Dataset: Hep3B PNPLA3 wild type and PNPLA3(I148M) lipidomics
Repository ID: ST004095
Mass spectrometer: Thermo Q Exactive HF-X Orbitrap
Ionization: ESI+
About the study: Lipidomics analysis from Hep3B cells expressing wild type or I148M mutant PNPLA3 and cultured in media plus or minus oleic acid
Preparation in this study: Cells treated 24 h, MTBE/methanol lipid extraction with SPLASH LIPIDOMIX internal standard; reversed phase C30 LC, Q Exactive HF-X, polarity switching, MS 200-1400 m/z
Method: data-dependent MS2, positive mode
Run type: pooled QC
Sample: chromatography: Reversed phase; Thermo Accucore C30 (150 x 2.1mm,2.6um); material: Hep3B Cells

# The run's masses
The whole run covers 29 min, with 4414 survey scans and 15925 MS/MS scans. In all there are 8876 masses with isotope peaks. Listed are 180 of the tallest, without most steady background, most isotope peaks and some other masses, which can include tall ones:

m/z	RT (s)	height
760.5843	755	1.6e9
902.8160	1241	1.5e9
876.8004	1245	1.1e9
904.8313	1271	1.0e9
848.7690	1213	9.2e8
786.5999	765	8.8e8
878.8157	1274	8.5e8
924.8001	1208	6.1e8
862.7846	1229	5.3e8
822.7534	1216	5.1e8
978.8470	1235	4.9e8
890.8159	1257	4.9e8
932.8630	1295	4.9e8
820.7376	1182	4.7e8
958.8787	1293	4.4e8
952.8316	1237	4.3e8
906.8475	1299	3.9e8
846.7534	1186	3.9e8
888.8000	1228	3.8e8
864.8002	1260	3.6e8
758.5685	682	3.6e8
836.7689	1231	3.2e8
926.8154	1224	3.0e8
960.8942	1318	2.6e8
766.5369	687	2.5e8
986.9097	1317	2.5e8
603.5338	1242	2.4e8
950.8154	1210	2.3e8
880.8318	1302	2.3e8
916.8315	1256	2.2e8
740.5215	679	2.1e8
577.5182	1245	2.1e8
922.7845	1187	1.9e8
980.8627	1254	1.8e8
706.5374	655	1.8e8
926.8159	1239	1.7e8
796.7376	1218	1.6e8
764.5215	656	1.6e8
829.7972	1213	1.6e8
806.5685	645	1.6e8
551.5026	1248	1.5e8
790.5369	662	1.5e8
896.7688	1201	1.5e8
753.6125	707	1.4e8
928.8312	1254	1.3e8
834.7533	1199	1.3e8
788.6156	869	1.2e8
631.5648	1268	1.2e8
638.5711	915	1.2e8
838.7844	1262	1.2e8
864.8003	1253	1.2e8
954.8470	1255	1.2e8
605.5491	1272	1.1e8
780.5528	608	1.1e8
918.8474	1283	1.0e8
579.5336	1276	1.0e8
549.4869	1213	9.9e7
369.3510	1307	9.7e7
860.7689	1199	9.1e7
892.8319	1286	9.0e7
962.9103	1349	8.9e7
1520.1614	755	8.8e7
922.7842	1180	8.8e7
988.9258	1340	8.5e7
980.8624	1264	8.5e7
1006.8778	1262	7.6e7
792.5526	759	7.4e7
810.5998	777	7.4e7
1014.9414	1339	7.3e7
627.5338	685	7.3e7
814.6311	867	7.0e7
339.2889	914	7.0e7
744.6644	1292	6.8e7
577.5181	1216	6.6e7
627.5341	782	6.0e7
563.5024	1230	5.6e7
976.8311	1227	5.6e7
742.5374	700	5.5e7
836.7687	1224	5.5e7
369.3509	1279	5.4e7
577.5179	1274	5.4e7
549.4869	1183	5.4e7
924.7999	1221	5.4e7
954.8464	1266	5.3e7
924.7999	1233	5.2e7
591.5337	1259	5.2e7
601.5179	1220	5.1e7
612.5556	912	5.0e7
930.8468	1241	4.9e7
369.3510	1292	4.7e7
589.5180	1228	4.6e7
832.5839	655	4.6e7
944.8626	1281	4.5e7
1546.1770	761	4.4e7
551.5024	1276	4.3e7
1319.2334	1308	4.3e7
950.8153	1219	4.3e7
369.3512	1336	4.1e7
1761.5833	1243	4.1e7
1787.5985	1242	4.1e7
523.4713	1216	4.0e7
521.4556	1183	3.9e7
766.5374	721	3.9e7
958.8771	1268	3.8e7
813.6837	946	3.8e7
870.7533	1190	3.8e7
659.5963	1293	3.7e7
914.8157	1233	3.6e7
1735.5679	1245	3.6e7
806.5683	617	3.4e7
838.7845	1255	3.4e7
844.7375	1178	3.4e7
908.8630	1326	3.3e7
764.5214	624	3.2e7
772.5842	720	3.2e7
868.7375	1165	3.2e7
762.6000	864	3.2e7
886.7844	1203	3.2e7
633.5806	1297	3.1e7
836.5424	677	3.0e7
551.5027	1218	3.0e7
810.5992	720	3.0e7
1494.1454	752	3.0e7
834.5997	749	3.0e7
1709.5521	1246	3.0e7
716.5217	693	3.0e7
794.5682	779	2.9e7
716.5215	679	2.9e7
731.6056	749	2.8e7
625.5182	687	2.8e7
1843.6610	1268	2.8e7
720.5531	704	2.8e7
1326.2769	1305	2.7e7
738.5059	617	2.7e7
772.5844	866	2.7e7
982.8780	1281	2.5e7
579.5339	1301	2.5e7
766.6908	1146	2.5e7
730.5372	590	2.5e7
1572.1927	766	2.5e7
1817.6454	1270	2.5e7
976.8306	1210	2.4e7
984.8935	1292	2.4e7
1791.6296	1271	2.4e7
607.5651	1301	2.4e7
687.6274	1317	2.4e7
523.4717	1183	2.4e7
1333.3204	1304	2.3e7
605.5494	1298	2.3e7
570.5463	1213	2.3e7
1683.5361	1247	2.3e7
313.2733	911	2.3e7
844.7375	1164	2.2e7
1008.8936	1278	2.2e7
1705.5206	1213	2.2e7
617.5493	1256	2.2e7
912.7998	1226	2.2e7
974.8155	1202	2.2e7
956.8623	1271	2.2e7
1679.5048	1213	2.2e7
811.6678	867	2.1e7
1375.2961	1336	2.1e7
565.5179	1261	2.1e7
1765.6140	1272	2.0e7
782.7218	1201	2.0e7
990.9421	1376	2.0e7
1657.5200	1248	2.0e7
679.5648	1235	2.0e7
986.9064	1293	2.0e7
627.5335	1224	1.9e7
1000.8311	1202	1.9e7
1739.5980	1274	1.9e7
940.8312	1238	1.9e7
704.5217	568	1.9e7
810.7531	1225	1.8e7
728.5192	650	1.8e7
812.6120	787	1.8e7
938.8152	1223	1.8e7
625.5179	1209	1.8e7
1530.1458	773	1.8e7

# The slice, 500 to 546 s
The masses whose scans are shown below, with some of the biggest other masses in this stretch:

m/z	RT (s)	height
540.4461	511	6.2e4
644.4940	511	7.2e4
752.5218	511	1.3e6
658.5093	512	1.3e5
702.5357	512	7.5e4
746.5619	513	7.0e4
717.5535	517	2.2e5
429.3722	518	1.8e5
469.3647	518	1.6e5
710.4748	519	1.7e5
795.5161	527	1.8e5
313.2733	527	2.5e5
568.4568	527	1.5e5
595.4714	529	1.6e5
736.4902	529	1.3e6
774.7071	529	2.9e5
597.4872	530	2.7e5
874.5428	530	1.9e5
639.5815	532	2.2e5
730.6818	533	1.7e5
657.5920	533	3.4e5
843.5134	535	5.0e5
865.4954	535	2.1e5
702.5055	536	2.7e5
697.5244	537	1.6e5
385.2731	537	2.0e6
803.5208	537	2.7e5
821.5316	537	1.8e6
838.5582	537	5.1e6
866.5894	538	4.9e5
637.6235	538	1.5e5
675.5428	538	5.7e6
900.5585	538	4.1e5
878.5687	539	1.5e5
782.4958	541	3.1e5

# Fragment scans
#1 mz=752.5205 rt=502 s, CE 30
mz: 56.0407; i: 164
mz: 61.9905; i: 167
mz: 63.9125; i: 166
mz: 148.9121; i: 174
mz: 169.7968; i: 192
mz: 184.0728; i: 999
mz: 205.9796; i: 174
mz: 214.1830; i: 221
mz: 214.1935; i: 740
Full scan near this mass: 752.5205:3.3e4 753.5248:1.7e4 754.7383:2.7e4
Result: Fragments are those of a phosphatidylcholine. Mass fits PC 34:5, C42H74NO8P, as [M+H]+.
Fragment ions: 184.0728: C5H15NO4P+

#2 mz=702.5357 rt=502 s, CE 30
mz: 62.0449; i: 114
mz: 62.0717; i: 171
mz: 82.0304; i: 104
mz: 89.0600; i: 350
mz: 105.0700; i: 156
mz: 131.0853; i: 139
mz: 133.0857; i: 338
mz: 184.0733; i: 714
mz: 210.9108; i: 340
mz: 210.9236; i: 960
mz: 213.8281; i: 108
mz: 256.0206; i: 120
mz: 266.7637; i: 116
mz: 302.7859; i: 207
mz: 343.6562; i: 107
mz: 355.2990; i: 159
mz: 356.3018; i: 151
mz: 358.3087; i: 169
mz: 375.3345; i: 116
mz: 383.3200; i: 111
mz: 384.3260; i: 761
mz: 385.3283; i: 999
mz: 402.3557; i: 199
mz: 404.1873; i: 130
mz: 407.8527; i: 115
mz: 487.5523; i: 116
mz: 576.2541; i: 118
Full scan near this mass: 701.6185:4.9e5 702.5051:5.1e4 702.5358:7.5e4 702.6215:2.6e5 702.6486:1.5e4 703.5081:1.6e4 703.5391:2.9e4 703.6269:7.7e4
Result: No formula scored well. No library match. The spectrum may be mixed.

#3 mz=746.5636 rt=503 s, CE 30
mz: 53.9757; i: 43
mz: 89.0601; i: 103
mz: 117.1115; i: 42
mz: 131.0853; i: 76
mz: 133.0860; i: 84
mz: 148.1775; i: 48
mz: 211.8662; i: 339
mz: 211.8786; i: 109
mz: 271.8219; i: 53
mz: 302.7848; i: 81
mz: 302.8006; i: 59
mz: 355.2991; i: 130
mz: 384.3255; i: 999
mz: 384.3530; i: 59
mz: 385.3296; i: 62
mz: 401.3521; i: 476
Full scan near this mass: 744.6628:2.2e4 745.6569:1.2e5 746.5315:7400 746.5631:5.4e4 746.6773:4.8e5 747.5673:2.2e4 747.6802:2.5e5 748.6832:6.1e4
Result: No formula scored well. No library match. The spectrum may be mixed.

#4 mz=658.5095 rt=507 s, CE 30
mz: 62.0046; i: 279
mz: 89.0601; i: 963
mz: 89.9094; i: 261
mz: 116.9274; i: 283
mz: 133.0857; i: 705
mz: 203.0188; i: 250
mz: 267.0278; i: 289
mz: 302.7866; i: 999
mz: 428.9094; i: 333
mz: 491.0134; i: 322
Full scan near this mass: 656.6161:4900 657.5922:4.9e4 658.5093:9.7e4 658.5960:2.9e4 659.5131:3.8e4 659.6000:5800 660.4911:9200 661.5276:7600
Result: Best ion formula, uncertain: C33H72NO11+. Some main peaks are unassigned, so the spectrum may be mixed.

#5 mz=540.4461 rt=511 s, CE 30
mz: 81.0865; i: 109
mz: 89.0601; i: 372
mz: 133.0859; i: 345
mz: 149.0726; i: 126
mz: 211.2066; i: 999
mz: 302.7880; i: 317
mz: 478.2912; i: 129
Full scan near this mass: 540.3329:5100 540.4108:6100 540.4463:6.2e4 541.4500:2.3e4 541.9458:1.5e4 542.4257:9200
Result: Best ion formula, uncertain: C28H62NO8+.
Candidates for C28H58O8 [M+NH4]+, with the chance of each: 39% CCCCCCCCCCCCCCOCCOCCOCCOCCOCCOCCOCCO; 61% something else
Fragment ions: 211.2066: C14H27O+

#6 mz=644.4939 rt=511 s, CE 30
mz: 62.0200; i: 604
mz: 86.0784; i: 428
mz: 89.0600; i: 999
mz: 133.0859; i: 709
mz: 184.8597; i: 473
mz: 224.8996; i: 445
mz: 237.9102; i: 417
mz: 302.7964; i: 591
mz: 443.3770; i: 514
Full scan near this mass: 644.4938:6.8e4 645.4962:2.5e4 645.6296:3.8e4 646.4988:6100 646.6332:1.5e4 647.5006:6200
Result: Best ion formula, uncertain: C32H70NO11+. Some main peaks are unassigned, so the spectrum may be mixed.

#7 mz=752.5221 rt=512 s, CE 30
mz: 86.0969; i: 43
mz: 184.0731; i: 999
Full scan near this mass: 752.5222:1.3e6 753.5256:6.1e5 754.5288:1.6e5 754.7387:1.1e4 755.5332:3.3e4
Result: PC 34:5, C42H74NO8P, [M+H]+; phosphatidylcholine by its class-specific fragments.
Fragment ions: 184.0731: C5H15NO4P+; 86.0969: C5H12N+

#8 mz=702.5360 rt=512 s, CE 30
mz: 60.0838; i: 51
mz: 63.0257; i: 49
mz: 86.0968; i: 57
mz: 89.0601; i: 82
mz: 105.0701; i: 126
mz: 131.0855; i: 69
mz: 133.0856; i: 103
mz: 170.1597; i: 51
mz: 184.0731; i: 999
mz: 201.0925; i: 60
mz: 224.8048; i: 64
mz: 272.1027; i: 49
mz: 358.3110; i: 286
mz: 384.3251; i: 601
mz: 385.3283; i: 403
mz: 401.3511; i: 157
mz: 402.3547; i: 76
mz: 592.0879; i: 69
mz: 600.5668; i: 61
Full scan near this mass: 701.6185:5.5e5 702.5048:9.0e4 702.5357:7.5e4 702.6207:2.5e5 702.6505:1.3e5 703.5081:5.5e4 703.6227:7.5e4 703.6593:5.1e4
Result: No formula scored well. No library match. The spectrum may be mixed.

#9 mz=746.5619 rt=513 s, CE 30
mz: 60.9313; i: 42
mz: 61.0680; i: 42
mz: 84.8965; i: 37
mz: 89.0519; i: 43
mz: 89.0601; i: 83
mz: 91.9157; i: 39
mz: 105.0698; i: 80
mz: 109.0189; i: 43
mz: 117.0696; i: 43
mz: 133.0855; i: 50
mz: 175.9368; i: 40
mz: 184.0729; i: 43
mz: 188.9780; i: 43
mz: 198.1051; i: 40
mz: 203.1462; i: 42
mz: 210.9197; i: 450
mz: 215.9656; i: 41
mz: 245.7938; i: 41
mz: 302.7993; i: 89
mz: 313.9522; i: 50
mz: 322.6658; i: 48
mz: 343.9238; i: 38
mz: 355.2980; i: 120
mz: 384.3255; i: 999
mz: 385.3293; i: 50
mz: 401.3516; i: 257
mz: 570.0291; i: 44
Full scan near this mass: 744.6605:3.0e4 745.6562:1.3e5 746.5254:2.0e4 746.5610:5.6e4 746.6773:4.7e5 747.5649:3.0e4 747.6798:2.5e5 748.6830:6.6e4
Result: No formula scored well. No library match. The spectrum may be mixed.

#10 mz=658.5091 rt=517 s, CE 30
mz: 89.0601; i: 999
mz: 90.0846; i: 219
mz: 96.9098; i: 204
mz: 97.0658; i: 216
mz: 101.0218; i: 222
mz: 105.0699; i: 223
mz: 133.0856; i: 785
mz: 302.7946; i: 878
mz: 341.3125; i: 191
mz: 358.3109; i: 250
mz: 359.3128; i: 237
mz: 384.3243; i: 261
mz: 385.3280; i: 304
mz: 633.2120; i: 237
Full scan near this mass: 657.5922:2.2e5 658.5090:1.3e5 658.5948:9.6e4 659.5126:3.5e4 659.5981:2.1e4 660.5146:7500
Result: Best ion formula, uncertain: C33H72NO11+.

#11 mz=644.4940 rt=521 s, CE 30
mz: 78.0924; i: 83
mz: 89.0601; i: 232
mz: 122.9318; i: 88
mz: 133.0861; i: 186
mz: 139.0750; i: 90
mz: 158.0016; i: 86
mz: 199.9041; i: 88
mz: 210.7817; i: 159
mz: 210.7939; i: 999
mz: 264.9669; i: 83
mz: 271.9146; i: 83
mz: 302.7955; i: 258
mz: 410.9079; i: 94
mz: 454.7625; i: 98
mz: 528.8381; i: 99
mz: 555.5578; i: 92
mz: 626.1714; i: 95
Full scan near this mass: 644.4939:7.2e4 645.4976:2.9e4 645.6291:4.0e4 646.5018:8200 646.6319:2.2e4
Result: No formula scored well. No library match.

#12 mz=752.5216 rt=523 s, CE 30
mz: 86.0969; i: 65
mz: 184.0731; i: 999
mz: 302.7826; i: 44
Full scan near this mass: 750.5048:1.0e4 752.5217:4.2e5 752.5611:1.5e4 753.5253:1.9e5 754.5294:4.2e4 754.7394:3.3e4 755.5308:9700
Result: PC 34:5, C42H74NO8P, [M+H]+; phosphatidylcholine by its class-specific fragments.
Fragment ions: 184.0731: C5H15NO4P+; 86.0969: C5H12N+

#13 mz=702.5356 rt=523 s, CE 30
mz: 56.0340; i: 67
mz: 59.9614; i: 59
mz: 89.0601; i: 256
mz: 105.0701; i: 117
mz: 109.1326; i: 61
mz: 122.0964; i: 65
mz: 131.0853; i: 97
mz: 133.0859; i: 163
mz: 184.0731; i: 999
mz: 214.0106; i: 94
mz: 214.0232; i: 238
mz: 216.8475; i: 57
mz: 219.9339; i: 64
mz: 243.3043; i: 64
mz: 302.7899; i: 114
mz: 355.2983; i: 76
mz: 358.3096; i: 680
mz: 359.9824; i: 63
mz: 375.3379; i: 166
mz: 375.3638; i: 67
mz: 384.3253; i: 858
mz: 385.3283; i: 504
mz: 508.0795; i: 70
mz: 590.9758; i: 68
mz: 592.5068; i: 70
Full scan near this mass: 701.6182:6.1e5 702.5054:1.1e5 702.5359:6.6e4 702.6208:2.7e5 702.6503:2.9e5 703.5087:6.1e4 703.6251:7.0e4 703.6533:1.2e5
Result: No formula scored well. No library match. The spectrum may be mixed.

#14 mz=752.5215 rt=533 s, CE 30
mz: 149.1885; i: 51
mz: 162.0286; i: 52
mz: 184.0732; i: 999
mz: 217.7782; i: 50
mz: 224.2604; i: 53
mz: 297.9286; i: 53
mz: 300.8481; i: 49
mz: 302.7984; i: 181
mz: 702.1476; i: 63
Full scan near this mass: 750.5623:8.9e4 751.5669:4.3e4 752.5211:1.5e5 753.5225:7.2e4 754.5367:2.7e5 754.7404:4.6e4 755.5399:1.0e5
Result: Lipid: PC 34:5 (C42H74NO8P, [M+H]+).
Fragment ions: 184.0732: C5H15NO4P+

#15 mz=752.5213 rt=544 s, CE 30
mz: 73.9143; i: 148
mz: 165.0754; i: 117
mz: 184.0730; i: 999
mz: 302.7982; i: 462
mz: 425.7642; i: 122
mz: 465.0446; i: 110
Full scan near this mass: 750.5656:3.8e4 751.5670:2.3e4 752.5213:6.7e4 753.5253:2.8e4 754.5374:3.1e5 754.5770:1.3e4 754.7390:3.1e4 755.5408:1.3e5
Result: Level 3: PC 34:5 | C42H74NO8P | [M+H]+.
Fragment ions: 184.0730: C5H15NO4P+; 165.0754: C6H13O5+

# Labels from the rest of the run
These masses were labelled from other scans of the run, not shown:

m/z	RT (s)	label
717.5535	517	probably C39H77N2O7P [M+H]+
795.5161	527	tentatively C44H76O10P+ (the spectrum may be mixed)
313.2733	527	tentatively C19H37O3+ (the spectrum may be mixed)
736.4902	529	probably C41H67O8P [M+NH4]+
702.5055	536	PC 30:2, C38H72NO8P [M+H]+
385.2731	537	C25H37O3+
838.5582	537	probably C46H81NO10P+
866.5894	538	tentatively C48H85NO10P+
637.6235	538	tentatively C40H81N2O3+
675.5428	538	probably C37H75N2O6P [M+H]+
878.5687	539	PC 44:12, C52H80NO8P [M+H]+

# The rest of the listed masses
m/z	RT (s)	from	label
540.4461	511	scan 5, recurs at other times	tentatively C28H62NO8+ (perhaps background, or a peak's tail)
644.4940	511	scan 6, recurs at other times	tentatively C32H70NO11+ (the spectrum may be mixed) (perhaps background, or a peak's tail)
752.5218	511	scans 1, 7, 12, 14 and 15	PC 34:5, C42H74NO8P [M+H]+
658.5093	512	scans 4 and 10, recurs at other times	tentatively C33H72NO11+ (the spectrum may be mixed) (perhaps background, or a peak's tail)
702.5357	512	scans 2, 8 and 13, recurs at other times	unlabelled (perhaps background, or a peak's tail)
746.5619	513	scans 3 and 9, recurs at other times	unlabelled (perhaps background, or a peak's tail)
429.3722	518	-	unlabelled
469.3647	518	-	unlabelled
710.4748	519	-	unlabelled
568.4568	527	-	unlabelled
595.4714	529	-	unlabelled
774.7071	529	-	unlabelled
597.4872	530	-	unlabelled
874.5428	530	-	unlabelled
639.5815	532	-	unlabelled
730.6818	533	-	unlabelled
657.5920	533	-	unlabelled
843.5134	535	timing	probably [M+Na]+ of the molecule that gives 838.5582 (C46H77O10P)
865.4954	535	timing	probably [M+2Na-H]+ of the molecule that gives 838.5582 (C46H77O10P)
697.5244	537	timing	probably [M+Na]+ of the molecule that gives 675.5428 (C37H75N2O6P)
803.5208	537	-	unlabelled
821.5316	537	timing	probably [M+H]+ of the molecule that gives 838.5582 (C46H77O10P)
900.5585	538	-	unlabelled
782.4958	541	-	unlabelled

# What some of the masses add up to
- At 537 s, 4 masses probably come from one molecule, C46H77O10P: 838.5582 [M+NH4]+, 821.5316 [M+H]+, 843.5134 [M+Na]+ and 865.4954 [M+2Na-H]+.
- At 538 s, 2 masses probably come from one molecule, C37H75N2O6P: 675.5428 [M+H]+ and 697.5244 [M+Na]+.